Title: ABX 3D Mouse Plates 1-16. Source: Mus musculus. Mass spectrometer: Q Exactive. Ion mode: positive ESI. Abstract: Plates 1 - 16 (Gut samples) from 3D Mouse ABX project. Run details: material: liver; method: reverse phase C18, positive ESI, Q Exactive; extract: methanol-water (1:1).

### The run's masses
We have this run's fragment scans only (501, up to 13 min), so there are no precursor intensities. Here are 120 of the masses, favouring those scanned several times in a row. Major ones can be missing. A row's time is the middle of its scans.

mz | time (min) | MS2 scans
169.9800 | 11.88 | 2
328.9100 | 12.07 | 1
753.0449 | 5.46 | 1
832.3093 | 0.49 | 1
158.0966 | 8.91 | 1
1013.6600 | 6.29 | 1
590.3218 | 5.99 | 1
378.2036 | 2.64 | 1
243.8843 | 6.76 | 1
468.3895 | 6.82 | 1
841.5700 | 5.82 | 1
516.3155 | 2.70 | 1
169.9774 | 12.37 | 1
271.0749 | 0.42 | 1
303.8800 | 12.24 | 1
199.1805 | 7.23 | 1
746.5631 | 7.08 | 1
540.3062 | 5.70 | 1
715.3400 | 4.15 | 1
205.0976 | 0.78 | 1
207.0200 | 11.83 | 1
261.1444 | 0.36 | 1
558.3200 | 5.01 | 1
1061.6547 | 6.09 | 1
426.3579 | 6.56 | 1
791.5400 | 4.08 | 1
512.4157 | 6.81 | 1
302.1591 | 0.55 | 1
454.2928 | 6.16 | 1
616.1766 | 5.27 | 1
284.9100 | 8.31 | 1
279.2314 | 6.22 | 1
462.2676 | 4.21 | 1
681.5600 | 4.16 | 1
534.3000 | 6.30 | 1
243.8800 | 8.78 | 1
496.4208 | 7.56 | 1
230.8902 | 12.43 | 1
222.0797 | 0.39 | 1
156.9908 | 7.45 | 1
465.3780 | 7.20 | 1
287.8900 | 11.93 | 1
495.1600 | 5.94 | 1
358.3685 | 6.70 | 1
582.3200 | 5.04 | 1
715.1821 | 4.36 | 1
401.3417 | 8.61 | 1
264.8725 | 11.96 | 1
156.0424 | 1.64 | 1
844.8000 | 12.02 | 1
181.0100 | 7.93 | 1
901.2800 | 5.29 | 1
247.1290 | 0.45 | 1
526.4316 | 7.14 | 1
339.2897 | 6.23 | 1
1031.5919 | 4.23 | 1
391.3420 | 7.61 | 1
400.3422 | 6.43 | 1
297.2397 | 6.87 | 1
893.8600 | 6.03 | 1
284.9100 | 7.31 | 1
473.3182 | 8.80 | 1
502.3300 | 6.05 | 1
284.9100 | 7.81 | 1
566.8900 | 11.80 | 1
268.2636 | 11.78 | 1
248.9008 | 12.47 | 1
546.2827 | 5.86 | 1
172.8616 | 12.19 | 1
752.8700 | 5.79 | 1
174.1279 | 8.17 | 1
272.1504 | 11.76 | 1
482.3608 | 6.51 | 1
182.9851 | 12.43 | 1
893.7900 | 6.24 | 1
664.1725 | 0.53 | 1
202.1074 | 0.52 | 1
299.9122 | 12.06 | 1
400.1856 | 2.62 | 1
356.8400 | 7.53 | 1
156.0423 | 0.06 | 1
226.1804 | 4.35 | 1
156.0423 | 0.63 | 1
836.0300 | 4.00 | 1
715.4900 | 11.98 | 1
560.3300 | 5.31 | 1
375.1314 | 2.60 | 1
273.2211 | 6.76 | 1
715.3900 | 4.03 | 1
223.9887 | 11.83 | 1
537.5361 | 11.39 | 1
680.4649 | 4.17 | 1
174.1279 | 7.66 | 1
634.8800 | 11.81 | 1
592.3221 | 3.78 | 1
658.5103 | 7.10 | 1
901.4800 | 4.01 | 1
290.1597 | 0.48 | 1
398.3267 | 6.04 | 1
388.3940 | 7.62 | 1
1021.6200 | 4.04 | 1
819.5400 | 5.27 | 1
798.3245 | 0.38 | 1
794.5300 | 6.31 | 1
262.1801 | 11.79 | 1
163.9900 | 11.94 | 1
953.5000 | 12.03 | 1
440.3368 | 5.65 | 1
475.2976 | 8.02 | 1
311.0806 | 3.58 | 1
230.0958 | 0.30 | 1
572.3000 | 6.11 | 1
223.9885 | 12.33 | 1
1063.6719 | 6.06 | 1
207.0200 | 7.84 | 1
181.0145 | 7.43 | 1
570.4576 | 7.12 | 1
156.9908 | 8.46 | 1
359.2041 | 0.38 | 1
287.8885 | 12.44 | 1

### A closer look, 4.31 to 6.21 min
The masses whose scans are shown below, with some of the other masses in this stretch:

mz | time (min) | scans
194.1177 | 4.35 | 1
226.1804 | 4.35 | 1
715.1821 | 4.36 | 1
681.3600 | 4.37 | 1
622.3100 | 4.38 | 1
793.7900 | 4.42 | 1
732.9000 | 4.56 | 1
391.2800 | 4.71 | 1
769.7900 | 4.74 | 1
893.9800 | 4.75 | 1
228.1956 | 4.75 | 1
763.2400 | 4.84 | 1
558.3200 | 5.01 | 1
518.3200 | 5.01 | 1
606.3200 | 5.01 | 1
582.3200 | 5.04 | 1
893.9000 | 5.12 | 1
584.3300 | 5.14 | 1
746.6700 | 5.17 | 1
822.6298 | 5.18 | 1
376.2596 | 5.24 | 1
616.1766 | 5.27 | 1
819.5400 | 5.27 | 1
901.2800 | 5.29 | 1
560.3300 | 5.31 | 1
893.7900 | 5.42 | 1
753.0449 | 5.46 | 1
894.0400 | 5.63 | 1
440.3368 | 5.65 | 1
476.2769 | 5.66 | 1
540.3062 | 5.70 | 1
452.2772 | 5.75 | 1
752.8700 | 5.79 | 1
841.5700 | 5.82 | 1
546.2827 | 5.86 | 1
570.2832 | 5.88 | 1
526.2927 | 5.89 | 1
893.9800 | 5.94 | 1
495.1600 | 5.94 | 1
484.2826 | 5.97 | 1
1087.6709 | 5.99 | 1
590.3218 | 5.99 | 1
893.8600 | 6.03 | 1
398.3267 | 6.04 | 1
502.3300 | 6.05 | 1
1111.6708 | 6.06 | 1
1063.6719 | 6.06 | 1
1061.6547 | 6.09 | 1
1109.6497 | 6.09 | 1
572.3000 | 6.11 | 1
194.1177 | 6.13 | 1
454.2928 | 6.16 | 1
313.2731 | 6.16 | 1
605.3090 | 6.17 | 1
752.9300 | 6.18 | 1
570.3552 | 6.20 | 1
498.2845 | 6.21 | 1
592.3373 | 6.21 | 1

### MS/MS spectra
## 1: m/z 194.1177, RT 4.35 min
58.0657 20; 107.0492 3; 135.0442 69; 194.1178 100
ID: [M]+ of C11H16NO2; best candidate, uncertain: (4-carboxyphenyl)methyl-trimethylazanium, C[N+](C)(C)Cc1ccc(C(=O)O)cc1.
Possible structures for C11H16NO2 [M]+ (probability): (4-carboxyphenyl)methyl-trimethylazanium, C[N+](C)(C)Cc1ccc(C(=O)O)cc1 0.58; (3-carboxyphenyl)methyl-trimethylazanium, C[N+](C)(C)Cc1cccc(C(=O)O)c1 0.06; not listed 0.36
Fragment ions: 194.1178 precursor; 135.0442 C8H7O2+ loss of C3H9N; 107.0492 C7H7O+ loss of C4H9NO; 58.0657 C3H8N+

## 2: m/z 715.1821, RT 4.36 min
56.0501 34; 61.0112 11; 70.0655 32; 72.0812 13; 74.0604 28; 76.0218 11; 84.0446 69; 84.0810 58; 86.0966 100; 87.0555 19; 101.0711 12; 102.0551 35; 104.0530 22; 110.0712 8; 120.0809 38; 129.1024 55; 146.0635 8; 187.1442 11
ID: Small ions: 129.1024 C6H13N2O+, 120.0809 C8H10N+, 110.0712 C5H8N3+, 102.0551 C4H8NO2+, 101.0711 C4H9N2O+, 87.0555 C3H7N2O+, 86.0966 C5H12N+, 84.0810 C5H10N+, 84.0446 C4H6NO+, 74.0604 C3H8NO+, 72.0812 C4H10N+, 70.0655 C4H8N+, 56.0501 C3H6N+.

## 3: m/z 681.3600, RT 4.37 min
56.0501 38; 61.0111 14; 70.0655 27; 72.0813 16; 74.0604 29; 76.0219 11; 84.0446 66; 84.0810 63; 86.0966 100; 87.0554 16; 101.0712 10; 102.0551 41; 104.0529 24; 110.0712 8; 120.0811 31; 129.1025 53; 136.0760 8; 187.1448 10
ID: Small ions: 136.0760 C8H10NO+, 129.1025 C6H13N2O+, 120.0811 C8H10N+, 110.0712 C5H8N3+, 102.0551 C4H8NO2+, 101.0712 C4H9N2O+, 87.0554 C3H7N2O+, 86.0966 C5H12N+, 84.0810 C5H10N+, 84.0446 C4H6NO+, 74.0604 C3H8NO+, 72.0813 C4H10N+, 70.0655 C4H8N+, 56.0501 C3H6N+.

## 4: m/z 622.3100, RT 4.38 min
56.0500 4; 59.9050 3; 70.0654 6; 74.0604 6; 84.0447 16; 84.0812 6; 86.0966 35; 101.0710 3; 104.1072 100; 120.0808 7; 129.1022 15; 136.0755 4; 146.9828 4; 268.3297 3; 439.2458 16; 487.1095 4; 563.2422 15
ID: A weak lead: PC 22:5;O, C30H50NO9P, [M+Na]+.
Fragment ions: 146.9828 C2H5NaO4P+; 120.0808 C8H10N+; 104.1072 C5H14NO+; 86.0966 C5H12N+; 84.0812 C5H10N+; 84.0447 C4H6NO+; 74.0604 C3H8NO+; 70.0654 C4H8N+; 56.0500 C3H6N+

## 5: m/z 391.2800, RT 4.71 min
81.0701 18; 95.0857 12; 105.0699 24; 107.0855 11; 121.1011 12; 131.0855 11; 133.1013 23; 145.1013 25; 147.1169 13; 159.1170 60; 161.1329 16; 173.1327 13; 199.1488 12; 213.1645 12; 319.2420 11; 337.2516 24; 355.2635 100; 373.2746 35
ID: Small ions: 173.1327 C13H17+, 161.1329 C12H17+, 159.1170 C12H15+, 147.1169 C11H15+, 145.1013 C11H13+, 133.1013 C10H13+, 131.0855 C10H11+, 121.1011 C9H13+, 107.0855 C8H11+, 105.0699 C8H9+, 95.0857 C7H11+, 81.0701 C6H9+.

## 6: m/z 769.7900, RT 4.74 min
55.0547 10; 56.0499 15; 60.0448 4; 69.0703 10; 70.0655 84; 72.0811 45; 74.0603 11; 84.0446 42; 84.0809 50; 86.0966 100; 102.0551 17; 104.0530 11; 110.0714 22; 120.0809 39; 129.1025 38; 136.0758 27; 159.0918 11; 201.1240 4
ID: Small ions: 159.0918 C10H11N2+, 129.1025 C6H13N2O+, 120.0809 C8H10N+, 102.0551 C4H8NO2+, 86.0966 C5H12N+, 84.0809 C5H10N+, 84.0446 C4H6NO+, 74.0603 C3H8NO+, 72.0811 C4H10N+, 70.0655 C4H8N+, 69.0703 C5H9+, 56.0499 C3H6N+, 55.0547 C4H7+.

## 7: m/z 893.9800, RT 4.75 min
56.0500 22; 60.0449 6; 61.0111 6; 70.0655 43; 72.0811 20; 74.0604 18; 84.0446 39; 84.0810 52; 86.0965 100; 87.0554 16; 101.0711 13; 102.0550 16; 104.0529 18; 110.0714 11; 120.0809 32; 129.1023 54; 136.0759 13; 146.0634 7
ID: Small ions: 136.0759 C8H10NO+, 120.0809 C8H10N+, 110.0714 C5H8N3+, 102.0550 C4H8NO2+, 101.0711 C4H9N2O+, 87.0554 C3H7N2O+, 86.0965 C5H12N+, 84.0810 C5H10N+, 84.0446 C4H6NO+, 74.0604 C3H8NO+, 72.0811 C4H10N+, 70.0655 C4H8N+, 60.0449 C2H6NO+, 56.0500 C3H6N+.

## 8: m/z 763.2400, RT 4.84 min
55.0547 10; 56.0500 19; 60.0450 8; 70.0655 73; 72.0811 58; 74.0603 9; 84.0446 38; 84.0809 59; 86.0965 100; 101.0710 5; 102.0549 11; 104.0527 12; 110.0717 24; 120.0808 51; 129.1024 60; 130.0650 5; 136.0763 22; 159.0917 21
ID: Small ions: 159.0917 C10H11N2+, 136.0763 C8H10NO+, 130.0650 C9H8N+, 129.1024 C6H13N2O+, 120.0808 C8H10N+, 102.0549 C4H8NO2+, 101.0710 C4H9N2O+, 86.0965 C5H12N+, 84.0809 C5H10N+, 84.0446 C4H6NO+, 74.0603 C3H8NO+, 72.0811 C4H10N+, 70.0655 C4H8N+, 60.0450 C2H6NO+, 56.0500 C3H6N+, 55.0547 C4H7+.

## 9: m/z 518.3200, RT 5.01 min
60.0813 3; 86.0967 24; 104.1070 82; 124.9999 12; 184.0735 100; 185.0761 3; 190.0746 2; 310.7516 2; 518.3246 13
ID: Small ions: 104.1070 C5H14NO+, 86.0967 C5H12N+.

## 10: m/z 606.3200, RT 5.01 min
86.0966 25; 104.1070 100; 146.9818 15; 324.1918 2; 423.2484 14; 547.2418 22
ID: Ion formula probably C30H50NNaO8P+. This scan alone may not settle the call.
Fragment ions: 547.2418 C27H41NaO8P+ loss of C3H9N; 423.2484 C18H41NaO7P+; 146.9818 C2H5NaO4P+; 104.1070 C5H14NO+; 86.0966 C5H12N+

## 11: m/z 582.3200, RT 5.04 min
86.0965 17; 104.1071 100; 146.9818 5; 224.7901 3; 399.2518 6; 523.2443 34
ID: A weak lead: PC 20:3, C28H50NO8P, [M+Na]+.
Fragment ions: 523.2443 C25H41NaO8P+ loss of C3H9N; 146.9818 C2H5NaO4P+; 104.1071 C5H14NO+; 86.0965 C5H12N+

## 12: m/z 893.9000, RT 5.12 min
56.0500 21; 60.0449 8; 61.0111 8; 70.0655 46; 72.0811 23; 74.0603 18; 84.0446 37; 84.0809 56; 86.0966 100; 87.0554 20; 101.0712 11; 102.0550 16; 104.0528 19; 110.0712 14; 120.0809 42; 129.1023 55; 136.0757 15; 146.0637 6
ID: Small ions: 120.0809 C8H10N+, 110.0712 C5H8N3+, 102.0550 C4H8NO2+, 101.0712 C4H9N2O+, 87.0554 C3H7N2O+, 86.0966 C5H12N+, 84.0809 C5H10N+, 84.0446 C4H6NO+, 74.0603 C3H8NO+, 72.0811 C4H10N+, 70.0655 C4H8N+, 60.0449 C2H6NO+, 56.0500 C3H6N+.

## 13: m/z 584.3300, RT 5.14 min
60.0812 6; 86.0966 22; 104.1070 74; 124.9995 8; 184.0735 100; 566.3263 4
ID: Small ions: 104.1070 C5H14NO+, 86.0966 C5H12N+, 60.0812 C3H10N+.

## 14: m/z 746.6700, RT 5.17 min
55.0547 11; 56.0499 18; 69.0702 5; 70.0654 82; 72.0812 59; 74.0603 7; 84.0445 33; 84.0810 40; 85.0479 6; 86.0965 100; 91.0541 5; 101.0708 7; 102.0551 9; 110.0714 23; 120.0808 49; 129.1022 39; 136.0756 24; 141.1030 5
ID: Small ions: 120.0808 C8H10N+, 110.0714 C5H8N3+, 102.0551 C4H8NO2+, 101.0708 C4H9N2O+, 91.0541 C7H7+, 86.0965 C5H12N+, 84.0810 C5H10N+, 84.0445 C4H6NO+, 74.0603 C3H8NO+, 72.0812 C4H10N+, 70.0654 C4H8N+, 56.0499 C3H6N+, 55.0547 C4H7+.

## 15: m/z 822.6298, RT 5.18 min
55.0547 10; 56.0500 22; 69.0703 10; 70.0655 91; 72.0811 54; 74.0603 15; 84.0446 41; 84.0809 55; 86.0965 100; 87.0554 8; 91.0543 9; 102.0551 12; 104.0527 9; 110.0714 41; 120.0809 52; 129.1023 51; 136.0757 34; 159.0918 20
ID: Small ions: 159.0918 C10H11N2+, 120.0809 C8H10N+, 110.0714 C5H8N3+, 102.0551 C4H8NO2+, 91.0543 C7H7+, 87.0554 C3H7N2O+, 86.0965 C5H12N+, 84.0809 C5H10N+, 84.0446 C4H6NO+, 74.0603 C3H8NO+, 72.0811 C4H10N+, 70.0655 C4H8N+, 69.0703 C5H9+, 56.0500 C3H6N+, 55.0547 C4H7+.

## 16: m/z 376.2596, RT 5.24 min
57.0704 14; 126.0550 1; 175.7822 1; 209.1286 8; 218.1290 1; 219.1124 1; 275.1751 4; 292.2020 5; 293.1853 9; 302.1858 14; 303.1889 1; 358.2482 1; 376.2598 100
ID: [M+H]+ of C21H33N3O3, probably CC(C)(C)C(=O)Nc1cc(NC(=O)C(C)(C)C)cc(NC(=O)C(C)(C)C)c1.
Possible structures for C21H33N3O3 [M+H]+ (probability): CC(C)(C)C(=O)Nc1cc(NC(=O)C(C)(C)C)cc(NC(=O)C(C)(C)C)c1 0.74; not listed 0.26
Fragment ions: 376.2598 precursor; 358.2482 C21H32N3O2+ loss of H2O; 302.1858 C17H24N3O2+ loss of C4H10O; 293.1853 C16H25N2O3+ loss of C5H9N; 292.2020 C16H26N3O2+ from *Nc1cc(NC(=O)C(C)(C)C)cc(NC(=O)C(C)(C)C)c1; 275.1751 C16H23N2O2+ from *c1cc(NC(=O)C(C)(C)C)cc(NC(=O)C(C)(C)C)c1; 219.1124 C12H15N2O2+; 218.1290 C12H16N3O+; 209.1286 C11H17N2O2+; 126.0550 C6H8NO2+; 57.0704 C4H9+ from *C(C)(C)C

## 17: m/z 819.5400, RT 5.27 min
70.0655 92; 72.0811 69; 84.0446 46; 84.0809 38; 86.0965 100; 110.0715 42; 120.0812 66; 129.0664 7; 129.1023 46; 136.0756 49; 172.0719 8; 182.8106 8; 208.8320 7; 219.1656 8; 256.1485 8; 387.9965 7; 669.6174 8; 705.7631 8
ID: Small ions: 120.0812 C8H10N+, 86.0965 C5H12N+, 84.0809 C5H10N+, 84.0446 C4H6NO+, 72.0811 C4H10N+, 70.0655 C4H8N+.

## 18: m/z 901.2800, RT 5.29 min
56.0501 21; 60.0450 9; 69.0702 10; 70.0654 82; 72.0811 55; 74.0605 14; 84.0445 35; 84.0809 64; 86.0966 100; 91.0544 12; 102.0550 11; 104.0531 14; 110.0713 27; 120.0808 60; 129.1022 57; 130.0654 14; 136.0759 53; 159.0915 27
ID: Small ions: 159.0915 C10H11N2+, 136.0759 C8H10NO+, 130.0654 C9H8N+, 120.0808 C8H10N+, 110.0713 C5H8N3+, 102.0550 C4H8NO2+, 91.0544 C7H7+, 86.0966 C5H12N+, 84.0809 C5H10N+, 84.0445 C4H6NO+, 74.0605 C3H8NO+, 72.0811 C4H10N+, 70.0654 C4H8N+, 69.0702 C5H9+, 60.0450 C2H6NO+, 56.0501 C3H6N+.

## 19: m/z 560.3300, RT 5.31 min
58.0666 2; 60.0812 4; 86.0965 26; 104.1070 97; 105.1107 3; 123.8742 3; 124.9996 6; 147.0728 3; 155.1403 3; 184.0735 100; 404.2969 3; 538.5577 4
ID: Ion formula probably C26H52NNaO8P+. Likely class: Glycerophospholipids. Another ion of the same compound would help confirm this.
Fragment ions: 104.1070 C5H14NO+; 86.0965 C5H12N+; 60.0812 C3H10N+

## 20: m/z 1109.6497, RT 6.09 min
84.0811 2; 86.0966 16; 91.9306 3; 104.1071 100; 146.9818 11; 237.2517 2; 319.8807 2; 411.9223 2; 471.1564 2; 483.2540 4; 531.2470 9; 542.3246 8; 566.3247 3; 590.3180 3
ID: Ion formula probably C56H100N2NaO14P2+.
Fragment ions: 146.9818 C2H5NaO4P+; 104.1071 C5H14NO+; 86.0966 C5H12N+

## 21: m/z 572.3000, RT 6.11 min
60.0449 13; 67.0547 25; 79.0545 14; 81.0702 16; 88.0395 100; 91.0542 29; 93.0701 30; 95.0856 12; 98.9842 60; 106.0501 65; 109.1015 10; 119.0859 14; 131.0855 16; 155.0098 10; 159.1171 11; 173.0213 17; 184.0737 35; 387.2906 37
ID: A weak lead: LPS 22:5, C28H46NO9P, [M+H]+.
Fragment ions: 387.2906 C25H39O3+; 184.0737 C5H15NO4P+; 173.0213 C3H10O6P+; 159.1171 C12H15+; 155.0098 C3H8O5P+; 131.0855 C10H11+; 119.0859 C9H11+; 109.1015 C8H13+; 106.0501 C3H8NO3+; 98.9842 H4O4P+; 95.0856 C7H11+; 93.0701 C7H9+; 91.0542 C7H7+; 88.0395 C3H6NO2+; 81.0702 C6H9+; 79.0545 C6H7+; 67.0547 C5H7+; 60.0449 C2H6NO+

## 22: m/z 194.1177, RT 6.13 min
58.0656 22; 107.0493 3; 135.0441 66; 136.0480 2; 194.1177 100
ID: [M]+ of C11H16NO2; best candidate, uncertain: (4-carboxyphenyl)methyl-trimethylazanium, C[N+](C)(C)Cc1ccc(C(=O)O)cc1.
Possible structures for C11H16NO2 [M]+ (probability): (4-carboxyphenyl)methyl-trimethylazanium, C[N+](C)(C)Cc1ccc(C(=O)O)cc1 0.58; (3-carboxyphenyl)methyl-trimethylazanium, C[N+](C)(C)Cc1cccc(C(=O)O)c1 0.06; not listed 0.36
Fragment ions: 194.1177 precursor; 135.0441 C8H7O2+ loss of C3H9N; 107.0493 C7H7O+ loss of C4H9NO; 58.0656 C3H8N+

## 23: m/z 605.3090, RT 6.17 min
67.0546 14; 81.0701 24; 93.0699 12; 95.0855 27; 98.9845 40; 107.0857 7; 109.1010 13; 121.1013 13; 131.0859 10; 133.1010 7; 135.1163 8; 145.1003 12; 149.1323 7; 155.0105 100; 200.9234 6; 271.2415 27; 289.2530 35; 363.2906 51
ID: Ion formula probably C29H50O11P+.
Fragment ions: 363.2906 C23H39O3+; 289.2530 C20H33O+; 271.2415 C20H31+; 155.0105 C3H8O5P+; 149.1323 C11H17+; 135.1163 C10H15+; 133.1010 C10H13+; 131.0859 C10H11+; 121.1013 C9H13+; 109.1010 C8H13+; 107.0857 C8H11+; 98.9845 H4O4P+; 95.0855 C7H11+; 93.0699 C7H9+; 81.0701 C6H9+; 67.0546 C5H7+

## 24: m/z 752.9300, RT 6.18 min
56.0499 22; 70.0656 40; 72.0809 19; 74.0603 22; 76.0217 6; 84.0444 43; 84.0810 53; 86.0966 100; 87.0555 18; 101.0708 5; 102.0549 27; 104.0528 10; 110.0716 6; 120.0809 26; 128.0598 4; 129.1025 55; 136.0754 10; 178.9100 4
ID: Small ions: 129.1025 C6H13N2O+, 120.0809 C8H10N+, 102.0549 C4H8NO2+, 87.0555 C3H7N2O+, 86.0966 C5H12N+, 84.0810 C5H10N+, 84.0444 C4H6NO+, 74.0603 C3H8NO+, 72.0809 C4H10N+, 70.0656 C4H8N+, 56.0499 C3H6N+.

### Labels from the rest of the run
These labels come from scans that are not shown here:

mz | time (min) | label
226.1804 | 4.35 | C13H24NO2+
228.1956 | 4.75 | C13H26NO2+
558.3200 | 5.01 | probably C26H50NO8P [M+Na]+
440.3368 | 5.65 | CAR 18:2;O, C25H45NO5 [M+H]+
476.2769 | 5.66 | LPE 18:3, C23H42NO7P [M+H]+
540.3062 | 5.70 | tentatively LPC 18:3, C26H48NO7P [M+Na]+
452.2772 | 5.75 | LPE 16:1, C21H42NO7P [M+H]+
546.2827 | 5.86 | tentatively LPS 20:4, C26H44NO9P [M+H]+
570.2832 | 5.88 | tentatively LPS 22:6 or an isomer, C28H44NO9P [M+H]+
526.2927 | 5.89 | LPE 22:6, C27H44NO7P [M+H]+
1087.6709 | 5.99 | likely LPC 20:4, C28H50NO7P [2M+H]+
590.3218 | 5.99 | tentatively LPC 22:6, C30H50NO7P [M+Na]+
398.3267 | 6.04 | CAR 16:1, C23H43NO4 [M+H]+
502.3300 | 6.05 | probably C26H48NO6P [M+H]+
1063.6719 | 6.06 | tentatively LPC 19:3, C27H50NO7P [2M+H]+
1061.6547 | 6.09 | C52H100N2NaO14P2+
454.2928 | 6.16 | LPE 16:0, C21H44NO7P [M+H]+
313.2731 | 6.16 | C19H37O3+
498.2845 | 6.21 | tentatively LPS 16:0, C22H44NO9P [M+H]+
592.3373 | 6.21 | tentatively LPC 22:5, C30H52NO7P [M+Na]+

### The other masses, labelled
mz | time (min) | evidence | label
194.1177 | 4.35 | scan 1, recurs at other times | tentatively (4-carboxyphenyl)methyl-trimethylazanium, C11H16NO2 [M]+, usually a lab contaminant (perhaps background, or a peak's tail)
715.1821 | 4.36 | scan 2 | not assigned
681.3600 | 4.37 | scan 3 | not assigned
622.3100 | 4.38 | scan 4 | tentatively PC 22:5;O, C30H50NO9P [M+Na]+
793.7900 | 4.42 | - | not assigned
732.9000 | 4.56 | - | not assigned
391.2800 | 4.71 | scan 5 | not assigned
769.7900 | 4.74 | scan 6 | not assigned
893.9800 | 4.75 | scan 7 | not assigned
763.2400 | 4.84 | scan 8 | not assigned
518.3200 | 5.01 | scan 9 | not assigned
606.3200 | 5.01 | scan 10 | tentatively C30H50NNaO8P+
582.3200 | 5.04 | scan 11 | tentatively PC 20:3, C28H50NO8P [M+Na]+
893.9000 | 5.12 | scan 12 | not assigned
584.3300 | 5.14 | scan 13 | not assigned
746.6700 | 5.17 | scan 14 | not assigned
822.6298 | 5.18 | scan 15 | not assigned
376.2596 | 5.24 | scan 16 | likely CC(C)(C)C(=O)Nc1cc(NC(=O)C(C)(C)C)cc(NC(=O)C(C)(C)C)c1, C21H33N3O3 [M+H]+, usually a lab contaminant
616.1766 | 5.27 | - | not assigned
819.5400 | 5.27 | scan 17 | not assigned
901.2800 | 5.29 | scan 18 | not assigned
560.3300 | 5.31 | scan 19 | tentatively C26H52NNaO8P+
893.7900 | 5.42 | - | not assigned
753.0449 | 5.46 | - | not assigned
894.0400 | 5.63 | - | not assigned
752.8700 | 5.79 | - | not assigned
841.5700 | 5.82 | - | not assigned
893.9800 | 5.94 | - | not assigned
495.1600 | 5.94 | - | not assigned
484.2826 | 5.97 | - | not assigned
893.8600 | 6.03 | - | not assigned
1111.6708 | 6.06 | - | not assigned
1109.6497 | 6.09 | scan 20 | tentatively C56H100N2NaO14P2+
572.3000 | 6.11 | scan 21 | tentatively LPS 22:5, C28H46NO9P [M+H]+
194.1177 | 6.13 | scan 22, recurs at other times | tentatively (4-carboxyphenyl)methyl-trimethylazanium, C11H16NO2 [M]+, usually a lab contaminant (perhaps background, or a peak's tail)
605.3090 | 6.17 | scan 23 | tentatively C29H50O11P+
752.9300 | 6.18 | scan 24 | not assigned
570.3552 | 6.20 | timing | probably [M+H]+ of the molecule that gives 592.3373 (tentatively LPC 22:5)

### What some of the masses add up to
- At 6.21 min, 2 masses probably come from one molecule, tentatively LPC 22:5 (C30H52NO7P): 592.3373 [M+Na]+ and 570.3552 [M+H]+.